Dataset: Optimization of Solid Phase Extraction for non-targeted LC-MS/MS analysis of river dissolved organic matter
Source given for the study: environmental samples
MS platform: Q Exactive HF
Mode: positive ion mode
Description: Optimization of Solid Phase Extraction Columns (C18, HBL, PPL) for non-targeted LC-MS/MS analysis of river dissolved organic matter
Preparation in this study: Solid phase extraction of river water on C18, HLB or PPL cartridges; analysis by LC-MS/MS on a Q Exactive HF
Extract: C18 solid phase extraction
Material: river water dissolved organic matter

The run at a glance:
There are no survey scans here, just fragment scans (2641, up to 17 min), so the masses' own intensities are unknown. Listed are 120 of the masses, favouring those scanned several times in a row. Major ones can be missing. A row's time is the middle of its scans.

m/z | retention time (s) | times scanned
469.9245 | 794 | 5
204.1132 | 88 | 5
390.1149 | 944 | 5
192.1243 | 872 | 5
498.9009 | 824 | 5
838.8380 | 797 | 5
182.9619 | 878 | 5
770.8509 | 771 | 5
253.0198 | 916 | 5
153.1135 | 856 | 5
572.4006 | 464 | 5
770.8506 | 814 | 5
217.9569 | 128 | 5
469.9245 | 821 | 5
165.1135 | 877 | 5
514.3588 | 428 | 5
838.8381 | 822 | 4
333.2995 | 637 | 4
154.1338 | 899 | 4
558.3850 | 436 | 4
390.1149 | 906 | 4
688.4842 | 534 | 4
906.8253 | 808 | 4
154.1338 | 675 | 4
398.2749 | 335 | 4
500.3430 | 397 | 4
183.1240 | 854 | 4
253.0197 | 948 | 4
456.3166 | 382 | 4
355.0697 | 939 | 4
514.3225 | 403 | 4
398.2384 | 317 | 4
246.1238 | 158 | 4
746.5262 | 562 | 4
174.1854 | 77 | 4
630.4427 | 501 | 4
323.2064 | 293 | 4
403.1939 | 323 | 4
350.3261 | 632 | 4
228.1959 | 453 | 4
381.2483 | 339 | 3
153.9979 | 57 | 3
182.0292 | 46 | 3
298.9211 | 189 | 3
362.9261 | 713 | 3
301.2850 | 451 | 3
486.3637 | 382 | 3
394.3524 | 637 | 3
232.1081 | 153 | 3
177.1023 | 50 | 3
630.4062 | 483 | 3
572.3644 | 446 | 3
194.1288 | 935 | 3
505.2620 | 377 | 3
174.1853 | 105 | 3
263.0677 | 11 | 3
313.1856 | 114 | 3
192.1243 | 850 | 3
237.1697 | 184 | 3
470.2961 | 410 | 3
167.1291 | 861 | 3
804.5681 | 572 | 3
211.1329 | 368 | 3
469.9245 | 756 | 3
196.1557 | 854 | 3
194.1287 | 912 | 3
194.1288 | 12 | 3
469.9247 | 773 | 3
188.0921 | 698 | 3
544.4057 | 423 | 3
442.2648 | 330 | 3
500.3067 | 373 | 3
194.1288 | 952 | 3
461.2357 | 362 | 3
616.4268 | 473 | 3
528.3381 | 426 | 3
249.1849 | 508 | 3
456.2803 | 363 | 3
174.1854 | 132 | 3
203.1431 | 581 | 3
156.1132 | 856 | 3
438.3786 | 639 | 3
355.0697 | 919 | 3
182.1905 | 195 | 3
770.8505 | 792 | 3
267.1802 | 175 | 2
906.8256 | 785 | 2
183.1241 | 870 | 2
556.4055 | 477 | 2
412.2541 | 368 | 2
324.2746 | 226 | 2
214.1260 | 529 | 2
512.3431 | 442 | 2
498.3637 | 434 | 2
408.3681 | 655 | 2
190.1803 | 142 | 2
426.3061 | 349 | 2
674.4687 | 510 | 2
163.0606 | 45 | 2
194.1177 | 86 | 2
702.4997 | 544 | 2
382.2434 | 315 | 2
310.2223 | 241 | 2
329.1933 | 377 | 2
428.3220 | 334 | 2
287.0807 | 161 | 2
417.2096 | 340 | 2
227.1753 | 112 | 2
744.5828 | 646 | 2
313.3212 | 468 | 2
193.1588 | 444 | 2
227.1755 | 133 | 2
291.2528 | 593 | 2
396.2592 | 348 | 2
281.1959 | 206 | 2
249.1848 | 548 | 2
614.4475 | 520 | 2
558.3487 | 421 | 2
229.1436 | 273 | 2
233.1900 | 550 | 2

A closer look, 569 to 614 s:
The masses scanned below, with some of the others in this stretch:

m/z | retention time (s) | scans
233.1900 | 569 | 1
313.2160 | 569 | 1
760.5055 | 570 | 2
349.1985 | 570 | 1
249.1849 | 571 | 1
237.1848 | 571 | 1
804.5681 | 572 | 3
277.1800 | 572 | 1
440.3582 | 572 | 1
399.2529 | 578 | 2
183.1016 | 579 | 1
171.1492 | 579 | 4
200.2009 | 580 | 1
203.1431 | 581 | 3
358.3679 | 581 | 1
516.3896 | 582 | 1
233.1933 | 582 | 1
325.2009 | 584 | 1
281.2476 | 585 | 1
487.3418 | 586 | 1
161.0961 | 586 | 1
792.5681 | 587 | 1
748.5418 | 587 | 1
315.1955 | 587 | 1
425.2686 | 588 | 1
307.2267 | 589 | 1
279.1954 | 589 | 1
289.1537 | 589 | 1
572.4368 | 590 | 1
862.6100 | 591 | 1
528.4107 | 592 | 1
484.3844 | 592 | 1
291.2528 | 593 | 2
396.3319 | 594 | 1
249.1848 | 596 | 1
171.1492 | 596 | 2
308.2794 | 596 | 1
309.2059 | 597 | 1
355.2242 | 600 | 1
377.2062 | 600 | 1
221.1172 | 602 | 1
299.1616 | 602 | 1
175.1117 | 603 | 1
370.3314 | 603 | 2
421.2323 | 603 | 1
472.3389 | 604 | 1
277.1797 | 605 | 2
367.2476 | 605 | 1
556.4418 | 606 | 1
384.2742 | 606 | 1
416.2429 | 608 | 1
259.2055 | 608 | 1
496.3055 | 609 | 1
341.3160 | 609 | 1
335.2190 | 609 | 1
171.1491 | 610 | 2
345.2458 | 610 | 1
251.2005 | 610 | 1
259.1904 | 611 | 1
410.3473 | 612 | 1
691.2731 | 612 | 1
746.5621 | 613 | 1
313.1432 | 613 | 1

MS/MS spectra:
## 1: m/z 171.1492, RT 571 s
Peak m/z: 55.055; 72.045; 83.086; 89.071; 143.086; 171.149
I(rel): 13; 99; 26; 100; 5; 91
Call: Likely formula C9H18N2O ([M+H]+, ion C9H19N2O+). (p = 0.90).
Assigned peaks: 55.055 C4H7+; 72.045 C3H6NO+; 83.086 C6H11+; 89.071 C3H9N2O+; 171.149 C9H19N2O+ precursor
Structure candidates for C9H18N2O [M+H]+, most likely first: 3-Cyclohexyl-1,1-dimethylurea, CN(C)C(=O)NC1CCCCC1, p=0.24; not listed, p=0.76

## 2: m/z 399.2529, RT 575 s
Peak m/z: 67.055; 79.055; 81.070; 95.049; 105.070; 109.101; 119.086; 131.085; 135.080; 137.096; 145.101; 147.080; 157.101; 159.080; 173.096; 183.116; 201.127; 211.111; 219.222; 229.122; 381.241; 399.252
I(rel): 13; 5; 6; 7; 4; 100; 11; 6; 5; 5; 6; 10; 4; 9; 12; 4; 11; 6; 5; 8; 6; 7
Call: The ion is C25H35O4+. (p = 0.97). Likely class: Prenol lipids.
Assigned peaks: 67.055 C5H7+; 79.055 C6H7+; 81.070 C6H9+; 95.049 C6H7O+; 105.070 C8H9+; 109.101 C8H13+; 119.086 C9H11+; 131.085 C10H11+; 135.080 C9H11O+; 137.096 C9H13O+; 145.101 C11H13+; 147.080 C10H11O+; 157.101 C12H13+; 159.080 C11H11O+; 173.096 C12H13O+; 201.127 C14H17O+; 211.111 C15H15O+; 229.122 C15H17O2+; 399.252 C25H35O4+ precursor

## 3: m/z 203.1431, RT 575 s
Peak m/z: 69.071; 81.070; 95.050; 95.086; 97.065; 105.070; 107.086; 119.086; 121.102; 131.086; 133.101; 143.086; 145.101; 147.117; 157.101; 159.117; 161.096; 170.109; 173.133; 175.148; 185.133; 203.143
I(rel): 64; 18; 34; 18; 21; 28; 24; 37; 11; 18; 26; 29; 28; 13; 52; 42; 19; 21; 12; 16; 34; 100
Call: The ion is C14H19O+. (p = 1.00).
Assigned peaks: 69.071 C5H9+; 81.070 C6H9+; 95.050 C6H7O+; 95.086 C7H11+; 97.065 C6H9O+; 105.070 C8H9+; 107.086 C8H11+; 119.086 C9H11+; 121.102 C9H13+; 131.086 C10H11+; 133.101 C10H13+; 143.086 C11H11+; 145.101 C11H13+; 147.117 C11H15+; 157.101 C12H13+; 159.117 C12H15+; 161.096 C11H13O+; 170.109 C13H14+•; 173.133 C13H17+; 175.148 C13H19+; 185.133 C14H17+; 203.143 C14H19O+ precursor

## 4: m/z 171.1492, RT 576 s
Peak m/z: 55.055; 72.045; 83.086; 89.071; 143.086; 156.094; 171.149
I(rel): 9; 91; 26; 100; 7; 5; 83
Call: Likely formula C9H18N2O ([M+H]+, ion C9H19N2O+). (p = 0.90).
Assigned peaks: 55.055 C4H7+; 72.045 C3H6NO+; 83.086 C6H11+; 89.071 C3H9N2O+; 171.149 C9H19N2O+ precursor
Structure candidates for C9H18N2O [M+H]+, most likely first: 3-Cyclohexyl-1,1-dimethylurea, CN(C)C(=O)NC1CCCCC1, p=0.24; not listed, p=0.76

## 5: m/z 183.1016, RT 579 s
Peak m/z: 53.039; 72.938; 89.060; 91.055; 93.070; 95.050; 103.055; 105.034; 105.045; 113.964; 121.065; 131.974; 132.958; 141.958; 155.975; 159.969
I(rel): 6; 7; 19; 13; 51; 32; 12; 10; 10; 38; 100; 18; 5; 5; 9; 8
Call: [M+H]+ of C10H14O3; best candidate, uncertain: 2-(2-phenoxyethoxy)ethanol, OCCOCCOc1ccccc1. (p = 0.66).
Assigned peaks: 53.039 C4H5+; 89.060 C4H9O2+; 91.055 C7H7+; 93.070 C7H9+; 95.050 C6H7O+; 103.055 C8H7+; 105.034 C7H5O+; 121.065 C8H9O+
Structure candidates for C10H14O3 [M+H]+, most likely first: 2-(2-phenoxyethoxy)ethanol, OCCOCCOc1ccccc1, p=0.66; not listed, p=0.34

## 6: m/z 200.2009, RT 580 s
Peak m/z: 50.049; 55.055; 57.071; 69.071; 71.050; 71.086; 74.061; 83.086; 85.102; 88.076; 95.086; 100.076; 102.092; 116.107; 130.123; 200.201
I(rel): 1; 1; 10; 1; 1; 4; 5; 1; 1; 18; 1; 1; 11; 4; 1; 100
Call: [M+H]+ of C12H25NO; probably Dodecanamide, CCCCCCCCCCCC(N)=O or a near isomer. (p = 0.76). Likely class: Fatty Acyls.
Assigned peaks: 55.055 C4H7+; 57.071 C4H9+; 69.071 C5H9+; 71.050 C4H7O+; 71.086 C5H11+; 74.061 C3H8NO+; 83.086 C6H11+; 85.102 C6H13+; 88.076 C4H10NO+; 95.086 C7H11+; 100.076 C5H10NO+; 102.092 C5H12NO+; 116.107 C6H14NO+; 130.123 C7H16NO+; 200.201 C12H26NO+ precursor

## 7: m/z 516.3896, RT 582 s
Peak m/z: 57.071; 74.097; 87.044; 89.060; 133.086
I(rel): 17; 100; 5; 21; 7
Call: Fragments with one fitting formula: 133.086 C6H13O3+, 89.060 C4H9O2+. Possible markers: 89.060 (polyethylene glycol unit). No confident formula. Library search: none.

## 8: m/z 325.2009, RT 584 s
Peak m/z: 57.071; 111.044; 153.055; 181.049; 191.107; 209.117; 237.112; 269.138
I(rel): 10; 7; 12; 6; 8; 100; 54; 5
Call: Likely formula C18H28O5 ([M+H]+, ion C18H29O5+). (p = 0.84).
Assigned peaks: 57.071 C4H9+; 111.044 C6H7O2+; 153.055 C8H9O3+; 181.049 C9H9O4+; 191.107 C12H15O2+; 209.117 C12H17O3+; 237.112 C13H17O4+; 269.138 C14H21O5+

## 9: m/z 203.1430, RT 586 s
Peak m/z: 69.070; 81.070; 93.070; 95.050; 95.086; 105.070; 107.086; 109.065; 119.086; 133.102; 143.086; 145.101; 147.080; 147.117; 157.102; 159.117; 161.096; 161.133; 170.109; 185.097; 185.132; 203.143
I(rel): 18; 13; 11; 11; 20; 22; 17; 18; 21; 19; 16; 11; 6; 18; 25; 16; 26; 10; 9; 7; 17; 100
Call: The ion is C14H19O+. (p = 1.00).
Assigned peaks: 69.070 C5H9+; 81.070 C6H9+; 93.070 C7H9+; 95.050 C6H7O+; 95.086 C7H11+; 105.070 C8H9+; 107.086 C8H11+; 109.065 C7H9O+; 119.086 C9H11+; 133.102 C10H13+; 143.086 C11H11+; 145.101 C11H13+; 147.080 C10H11O+; 147.117 C11H15+; 157.102 C12H13+; 159.117 C12H15+; 161.096 C11H13O+; 161.133 C12H17+; 170.109 C13H14+•; 185.132 C14H17+; 203.143 C14H19O+ precursor

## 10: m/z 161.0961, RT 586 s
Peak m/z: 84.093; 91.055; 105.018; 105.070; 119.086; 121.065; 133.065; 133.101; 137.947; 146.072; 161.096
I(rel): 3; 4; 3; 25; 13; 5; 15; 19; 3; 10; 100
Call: The ion is C11H13O+. (p = 1.00).
Assigned peaks: 91.055 C7H7+; 105.070 C8H9+; 119.086 C9H11+; 121.065 C8H9O+; 133.065 C9H9O+; 133.101 C10H13+; 146.072 C10H10O+•; 161.096 C11H13O+ precursor

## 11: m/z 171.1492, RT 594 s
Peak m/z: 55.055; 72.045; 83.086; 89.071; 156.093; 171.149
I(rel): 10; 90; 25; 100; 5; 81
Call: Likely formula C9H18N2O ([M+H]+, ion C9H19N2O+). (p = 0.90).
Assigned peaks: 55.055 C4H7+; 72.045 C3H6NO+; 83.086 C6H11+; 89.071 C3H9N2O+; 171.149 C9H19N2O+ precursor
Structure candidates for C9H18N2O [M+H]+, most likely first: 3-Cyclohexyl-1,1-dimethylurea, CN(C)C(=O)NC1CCCCC1, p=0.24; not listed, p=0.76

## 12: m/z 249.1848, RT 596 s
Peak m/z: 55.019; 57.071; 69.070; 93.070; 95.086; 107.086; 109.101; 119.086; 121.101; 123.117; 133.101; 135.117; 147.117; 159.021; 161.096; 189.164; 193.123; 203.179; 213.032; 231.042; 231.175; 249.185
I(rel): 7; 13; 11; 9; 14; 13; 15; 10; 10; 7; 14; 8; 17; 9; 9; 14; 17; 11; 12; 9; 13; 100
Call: The ion is C16H25O2+. (p = 0.99).
Assigned peaks: 55.019 C3H3O+; 57.071 C4H9+; 69.070 C5H9+; 93.070 C7H9+; 95.086 C7H11+; 107.086 C8H11+; 109.101 C8H13+; 119.086 C9H11+; 121.101 C9H13+; 123.117 C9H15+; 133.101 C10H13+; 135.117 C10H15+; 147.117 C11H15+; 161.096 C11H13O+; 189.164 C14H21+; 193.123 C12H17O2+; 203.179 C15H23+; 231.175 C16H23O+; 249.185 C16H25O2+ precursor

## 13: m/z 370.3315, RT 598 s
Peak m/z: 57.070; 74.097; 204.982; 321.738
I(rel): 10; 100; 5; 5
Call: The ion is C22H44NO3+. (p = 0.98).
Assigned peaks: 57.070 C4H9+; 74.097 C4H12N+

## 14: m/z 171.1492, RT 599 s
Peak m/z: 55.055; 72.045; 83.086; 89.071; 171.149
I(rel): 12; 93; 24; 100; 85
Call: Likely formula C9H18N2O ([M+H]+, ion C9H19N2O+). (p = 0.90).
Assigned peaks: 55.055 C4H7+; 72.045 C3H6NO+; 83.086 C6H11+; 89.071 C3H9N2O+; 171.149 C9H19N2O+ precursor
Structure candidates for C9H18N2O [M+H]+, most likely first: 3-Cyclohexyl-1,1-dimethylurea, CN(C)C(=O)NC1CCCCC1, p=0.24; not listed, p=0.76

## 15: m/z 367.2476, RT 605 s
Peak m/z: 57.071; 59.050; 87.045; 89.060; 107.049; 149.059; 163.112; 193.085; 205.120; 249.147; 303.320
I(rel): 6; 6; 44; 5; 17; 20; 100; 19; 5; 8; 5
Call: Ion formula probably C21H35O5+. (p = 0.65).
Assigned peaks: 57.071 C4H9+; 59.050 C3H7O+; 87.045 C4H7O2+; 107.049 C7H7O+; 149.059 C9H9O2+; 163.112 C11H15O+; 193.085 C11H13O3+

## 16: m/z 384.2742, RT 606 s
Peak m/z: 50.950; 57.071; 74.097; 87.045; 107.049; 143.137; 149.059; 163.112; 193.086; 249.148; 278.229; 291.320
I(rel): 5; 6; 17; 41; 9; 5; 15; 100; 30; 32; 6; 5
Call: Ion formula probably C21H38NO5+. (p = 0.74).
Assigned peaks: 57.071 C4H9+; 74.097 C4H12N+; 87.045 C4H7O2+; 107.049 C7H7O+; 149.059 C9H9O2+; 163.112 C11H15O+; 193.086 C11H13O3+

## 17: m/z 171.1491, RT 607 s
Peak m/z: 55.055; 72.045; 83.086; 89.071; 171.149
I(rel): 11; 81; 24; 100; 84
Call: Likely formula C9H18N2O ([M+H]+, ion C9H19N2O+). (p = 0.90).
Assigned peaks: 55.055 C4H7+; 72.045 C3H6NO+; 83.086 C6H11+; 89.071 C3H9N2O+; 171.149 C9H19N2O+ precursor
Structure candidates for C9H18N2O [M+H]+, most likely first: 3-Cyclohexyl-1,1-dimethylurea, CN(C)C(=O)NC1CCCCC1, p=0.24; not listed, p=0.76

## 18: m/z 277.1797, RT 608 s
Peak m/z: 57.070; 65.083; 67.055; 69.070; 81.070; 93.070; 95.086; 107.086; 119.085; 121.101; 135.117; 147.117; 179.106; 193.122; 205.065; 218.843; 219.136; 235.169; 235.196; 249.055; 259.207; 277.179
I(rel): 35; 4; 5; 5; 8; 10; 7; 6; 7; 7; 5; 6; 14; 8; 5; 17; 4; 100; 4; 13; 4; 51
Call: The ion is C17H25O3+. (p = 0.99).
Assigned peaks: 57.070 C4H9+; 67.055 C5H7+; 69.070 C5H9+; 81.070 C6H9+; 93.070 C7H9+; 95.086 C7H11+; 107.086 C8H11+; 119.085 C9H11+; 121.101 C9H13+; 135.117 C10H15+; 147.117 C11H15+; 179.106 C11H15O2+; 193.122 C12H17O2+; 235.169 C15H23O2+; 277.179 C17H25O3+ precursor
Structure candidates for C17H24O3 [M+H]+, most likely first: (2,6-ditert-butyl-4-formylphenyl) acetate, CC(=O)Oc1c(C(C)(C)C)cc(C=O)cc1C(C)(C)C, p=0.37; (3,6-ditert-butyl-2-formylphenyl) acetate, CC(=O)Oc1c(C(C)(C)C)ccc(C(C)(C)C)c1C=O, p=0.05; (2,4-ditert-butyl-6-formylphenyl) acetate, CC(=O)Oc1c(C=O)cc(C(C)(C)C)cc1C(C)(C)C, p=0.04; not listed, p=0.54

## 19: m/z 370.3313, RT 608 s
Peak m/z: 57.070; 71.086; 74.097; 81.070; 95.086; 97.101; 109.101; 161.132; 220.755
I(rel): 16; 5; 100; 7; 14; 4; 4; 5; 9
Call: The ion is C22H44NO3+. (p = 1.00).
Assigned peaks: 57.070 C4H9+; 71.086 C5H11+; 74.097 C4H12N+; 81.070 C6H9+; 95.086 C7H11+; 97.101 C7H13+; 109.101 C8H13+; 161.132 C12H17+

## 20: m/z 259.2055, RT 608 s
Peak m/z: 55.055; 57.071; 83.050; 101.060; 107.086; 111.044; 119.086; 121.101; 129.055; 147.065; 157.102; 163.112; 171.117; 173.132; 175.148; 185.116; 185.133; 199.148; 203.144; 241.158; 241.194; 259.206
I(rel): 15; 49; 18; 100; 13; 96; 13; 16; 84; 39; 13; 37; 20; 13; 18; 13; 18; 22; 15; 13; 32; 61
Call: Ion formula probably C18H27O+.

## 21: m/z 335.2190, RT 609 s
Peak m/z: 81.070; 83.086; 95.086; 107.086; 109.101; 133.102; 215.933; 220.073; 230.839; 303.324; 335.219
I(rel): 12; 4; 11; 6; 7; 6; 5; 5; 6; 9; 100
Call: Ion formula probably C18H32NaO4+. Another ion of the same compound would help confirm this. (p = 0.87).
Assigned peaks: 81.070 C6H9+; 83.086 C6H11+; 95.086 C7H11+; 107.086 C8H11+; 109.101 C8H13+; 133.102 C10H13+; 335.219 C18H32NaO4+ precursor

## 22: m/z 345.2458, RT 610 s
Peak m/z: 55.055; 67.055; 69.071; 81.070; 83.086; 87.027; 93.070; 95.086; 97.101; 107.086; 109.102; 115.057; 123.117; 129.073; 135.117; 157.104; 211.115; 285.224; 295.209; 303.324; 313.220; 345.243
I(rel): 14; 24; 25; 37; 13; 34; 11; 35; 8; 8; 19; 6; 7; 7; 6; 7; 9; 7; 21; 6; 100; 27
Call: Mass differences fit CH4O to 313.220. Fragments with one fitting formula: 135.117 C10H15+, 123.117 C9H15+, 109.102 C8H13+, 107.086 C8H11+, 97.101 C7H13+, 95.086 C7H11+, 93.070 C7H9+. No confident formula. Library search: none.

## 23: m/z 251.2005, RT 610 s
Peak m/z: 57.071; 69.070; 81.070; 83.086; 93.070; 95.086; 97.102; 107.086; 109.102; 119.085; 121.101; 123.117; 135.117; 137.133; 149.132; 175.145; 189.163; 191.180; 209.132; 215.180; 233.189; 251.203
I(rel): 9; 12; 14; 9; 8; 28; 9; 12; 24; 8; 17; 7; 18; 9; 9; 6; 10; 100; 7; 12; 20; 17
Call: [M+H]+ of C16H26O2, probably Sclareolide, CC1(C)CCCC2(C)C1CCC1(C)OC(=O)CC12. (p = 0.75).
Assigned peaks: 57.071 C4H9+; 69.070 C5H9+; 81.070 C6H9+; 83.086 C6H11+; 93.070 C7H9+; 95.086 C7H11+; 97.102 C7H13+; 107.086 C8H11+; 109.102 C8H13+; 119.085 C9H11+; 121.101 C9H13+; 123.117 C9H15+; 135.117 C10H15+; 137.133 C10H17+; 149.132 C11H17+; 189.163 C14H21+; 191.180 C14H23+; 215.180 C16H23+; 251.203 C16H27O2+ precursor
Structure candidates for C16H26O2 [M+H]+, most likely first: Sclareolide, CC1(C)CCCC2(C)C1CCC1(C)OC(=O)CC12, p=0.75; CC1CCC2C(C)(C)CCCC23CC(=O)OC13C, p=0.04; CC1CC2C(C)(C)CCCC2(C)C2CC(=O)OC12, p=0.04; CC1CCCC2(C)C1CCC(C)C21CCC(=O)O1, p=0.03; not listed, p=0.14

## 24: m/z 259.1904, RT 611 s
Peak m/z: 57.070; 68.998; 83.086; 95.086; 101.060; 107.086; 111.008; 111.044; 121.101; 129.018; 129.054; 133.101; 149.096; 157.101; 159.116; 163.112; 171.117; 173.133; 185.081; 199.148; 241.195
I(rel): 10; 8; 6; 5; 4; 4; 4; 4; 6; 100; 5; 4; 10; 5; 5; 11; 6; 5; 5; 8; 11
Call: Ion formula probably C14H27O4+.

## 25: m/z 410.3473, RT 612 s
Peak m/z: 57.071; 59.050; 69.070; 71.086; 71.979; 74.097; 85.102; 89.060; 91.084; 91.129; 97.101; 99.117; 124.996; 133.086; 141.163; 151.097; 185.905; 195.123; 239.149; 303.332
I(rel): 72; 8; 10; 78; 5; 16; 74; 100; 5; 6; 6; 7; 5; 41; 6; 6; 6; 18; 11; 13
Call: Tentatively 2-[2-[2-[2-(2-undecoxyethoxy)ethoxy]ethoxy]ethoxy]ethanol, CCCCCCCCCCCOCCOCCOCCOCCOCCO or a related isomer (C21H44O6, [M+NH4]+). (p = 0.54). Likely class: Organooxygen compounds.
Assigned peaks: 57.071 C4H9+; 59.050 C3H7O+; 69.070 C5H9+; 71.086 C5H11+; 85.102 C6H13+; 97.101 C7H13+; 99.117 C7H15+; 151.097 C6H15O4+; 195.123 C8H19O5+; 239.149 C10H23O6+

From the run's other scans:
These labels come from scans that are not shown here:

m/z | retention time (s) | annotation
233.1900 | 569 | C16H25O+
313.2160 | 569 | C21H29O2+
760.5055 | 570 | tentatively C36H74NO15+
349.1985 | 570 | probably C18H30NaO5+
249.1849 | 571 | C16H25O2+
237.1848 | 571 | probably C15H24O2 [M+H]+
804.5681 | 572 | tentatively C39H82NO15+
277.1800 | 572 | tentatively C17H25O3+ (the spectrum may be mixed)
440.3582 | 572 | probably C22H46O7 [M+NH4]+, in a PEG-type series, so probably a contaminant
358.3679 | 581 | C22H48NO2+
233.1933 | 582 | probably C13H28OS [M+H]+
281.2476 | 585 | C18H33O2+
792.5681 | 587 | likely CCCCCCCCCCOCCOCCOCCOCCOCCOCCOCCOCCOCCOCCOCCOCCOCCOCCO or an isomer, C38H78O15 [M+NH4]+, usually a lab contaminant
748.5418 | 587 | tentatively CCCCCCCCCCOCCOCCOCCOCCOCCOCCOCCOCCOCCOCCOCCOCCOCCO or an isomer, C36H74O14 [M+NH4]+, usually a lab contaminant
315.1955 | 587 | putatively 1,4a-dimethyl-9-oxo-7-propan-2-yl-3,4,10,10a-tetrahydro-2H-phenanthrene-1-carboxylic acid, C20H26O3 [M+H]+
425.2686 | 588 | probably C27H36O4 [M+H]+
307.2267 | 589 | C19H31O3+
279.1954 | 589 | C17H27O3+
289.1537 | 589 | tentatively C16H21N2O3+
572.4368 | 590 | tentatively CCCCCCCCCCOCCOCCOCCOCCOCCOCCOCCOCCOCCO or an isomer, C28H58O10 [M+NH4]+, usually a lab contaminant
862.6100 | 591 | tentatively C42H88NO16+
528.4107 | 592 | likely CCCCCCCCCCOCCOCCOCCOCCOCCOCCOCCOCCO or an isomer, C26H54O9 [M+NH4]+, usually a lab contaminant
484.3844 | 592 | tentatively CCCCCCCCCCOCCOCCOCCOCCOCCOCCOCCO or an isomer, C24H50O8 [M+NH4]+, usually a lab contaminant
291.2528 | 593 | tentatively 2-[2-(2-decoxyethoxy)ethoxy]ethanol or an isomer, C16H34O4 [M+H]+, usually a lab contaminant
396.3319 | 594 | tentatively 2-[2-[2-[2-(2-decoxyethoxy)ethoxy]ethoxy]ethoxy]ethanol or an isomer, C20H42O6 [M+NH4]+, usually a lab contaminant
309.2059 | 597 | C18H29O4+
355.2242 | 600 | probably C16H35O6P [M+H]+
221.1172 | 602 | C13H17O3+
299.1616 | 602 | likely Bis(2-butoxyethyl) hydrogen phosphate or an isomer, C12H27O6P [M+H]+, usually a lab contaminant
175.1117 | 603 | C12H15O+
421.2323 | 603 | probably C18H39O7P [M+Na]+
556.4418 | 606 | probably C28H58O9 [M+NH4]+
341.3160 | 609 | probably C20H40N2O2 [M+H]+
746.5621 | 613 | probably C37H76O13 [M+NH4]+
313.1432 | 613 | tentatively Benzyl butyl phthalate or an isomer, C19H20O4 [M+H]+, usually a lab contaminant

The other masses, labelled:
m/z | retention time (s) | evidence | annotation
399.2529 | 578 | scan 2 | C25H35O4+
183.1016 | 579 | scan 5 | tentatively 2-(2-phenoxyethoxy)ethanol, C10H14O3 [M+H]+, usually a lab contaminant
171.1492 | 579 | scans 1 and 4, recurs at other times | probably C9H18N2O [M+H]+ (perhaps background, or a peak's tail)
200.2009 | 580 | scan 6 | likely Dodecanamide or an isomer, C12H25NO [M+H]+, usually a lab contaminant
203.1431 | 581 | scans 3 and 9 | C14H19O+
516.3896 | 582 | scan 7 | unknown
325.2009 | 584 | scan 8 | probably C18H28O5 [M+H]+
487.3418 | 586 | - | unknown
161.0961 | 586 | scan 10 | C11H13O+
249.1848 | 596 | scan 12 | C16H25O2+
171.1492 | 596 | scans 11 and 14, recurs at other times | probably C9H18N2O [M+H]+ (perhaps background, or a peak's tail)
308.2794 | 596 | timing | probably [M+NH4]+ of the molecule that gives 291.2528 (tentatively 2-[2-(2-decoxyethoxy)ethoxy]ethanol or an isomer), usually a lab contaminant
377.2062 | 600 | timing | probably [M+Na]+ of the molecule that gives 355.2242 (C16H35O6P)
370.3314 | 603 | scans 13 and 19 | C22H44NO3+
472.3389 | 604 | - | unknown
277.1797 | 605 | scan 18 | C17H25O3+
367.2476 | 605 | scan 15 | tentatively C21H35O5+
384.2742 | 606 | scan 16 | tentatively C21H38NO5+
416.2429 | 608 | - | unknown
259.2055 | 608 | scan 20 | tentatively C18H27O+
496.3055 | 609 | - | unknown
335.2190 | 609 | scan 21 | tentatively C18H32NaO4+
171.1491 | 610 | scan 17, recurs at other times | probably C9H18N2O [M+H]+ (perhaps background, or a peak's tail)
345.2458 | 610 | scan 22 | unknown
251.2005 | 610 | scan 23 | likely Sclareolide, C16H26O2 [M+H]+
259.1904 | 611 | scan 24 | tentatively C14H27O4+
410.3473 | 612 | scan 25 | tentatively 2-[2-[2-[2-(2-undecoxyethoxy)ethoxy]ethoxy]ethoxy]ethanol or an isomer, C21H44O6 [M+NH4]+, usually a lab contaminant
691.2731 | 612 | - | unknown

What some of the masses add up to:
- At 593 s, 2 masses probably come from one molecule, tentatively 2-[2-(2-decoxyethoxy)ethoxy]ethanol or an isomer (C16H34O4), usually a lab contaminant: 291.2528 [M+H]+ and 308.2794 [M+NH4]+.
- At 600 s, 2 masses probably come from one molecule, C16H35O6P: 355.2242 [M+H]+ and 377.2062 [M+Na]+.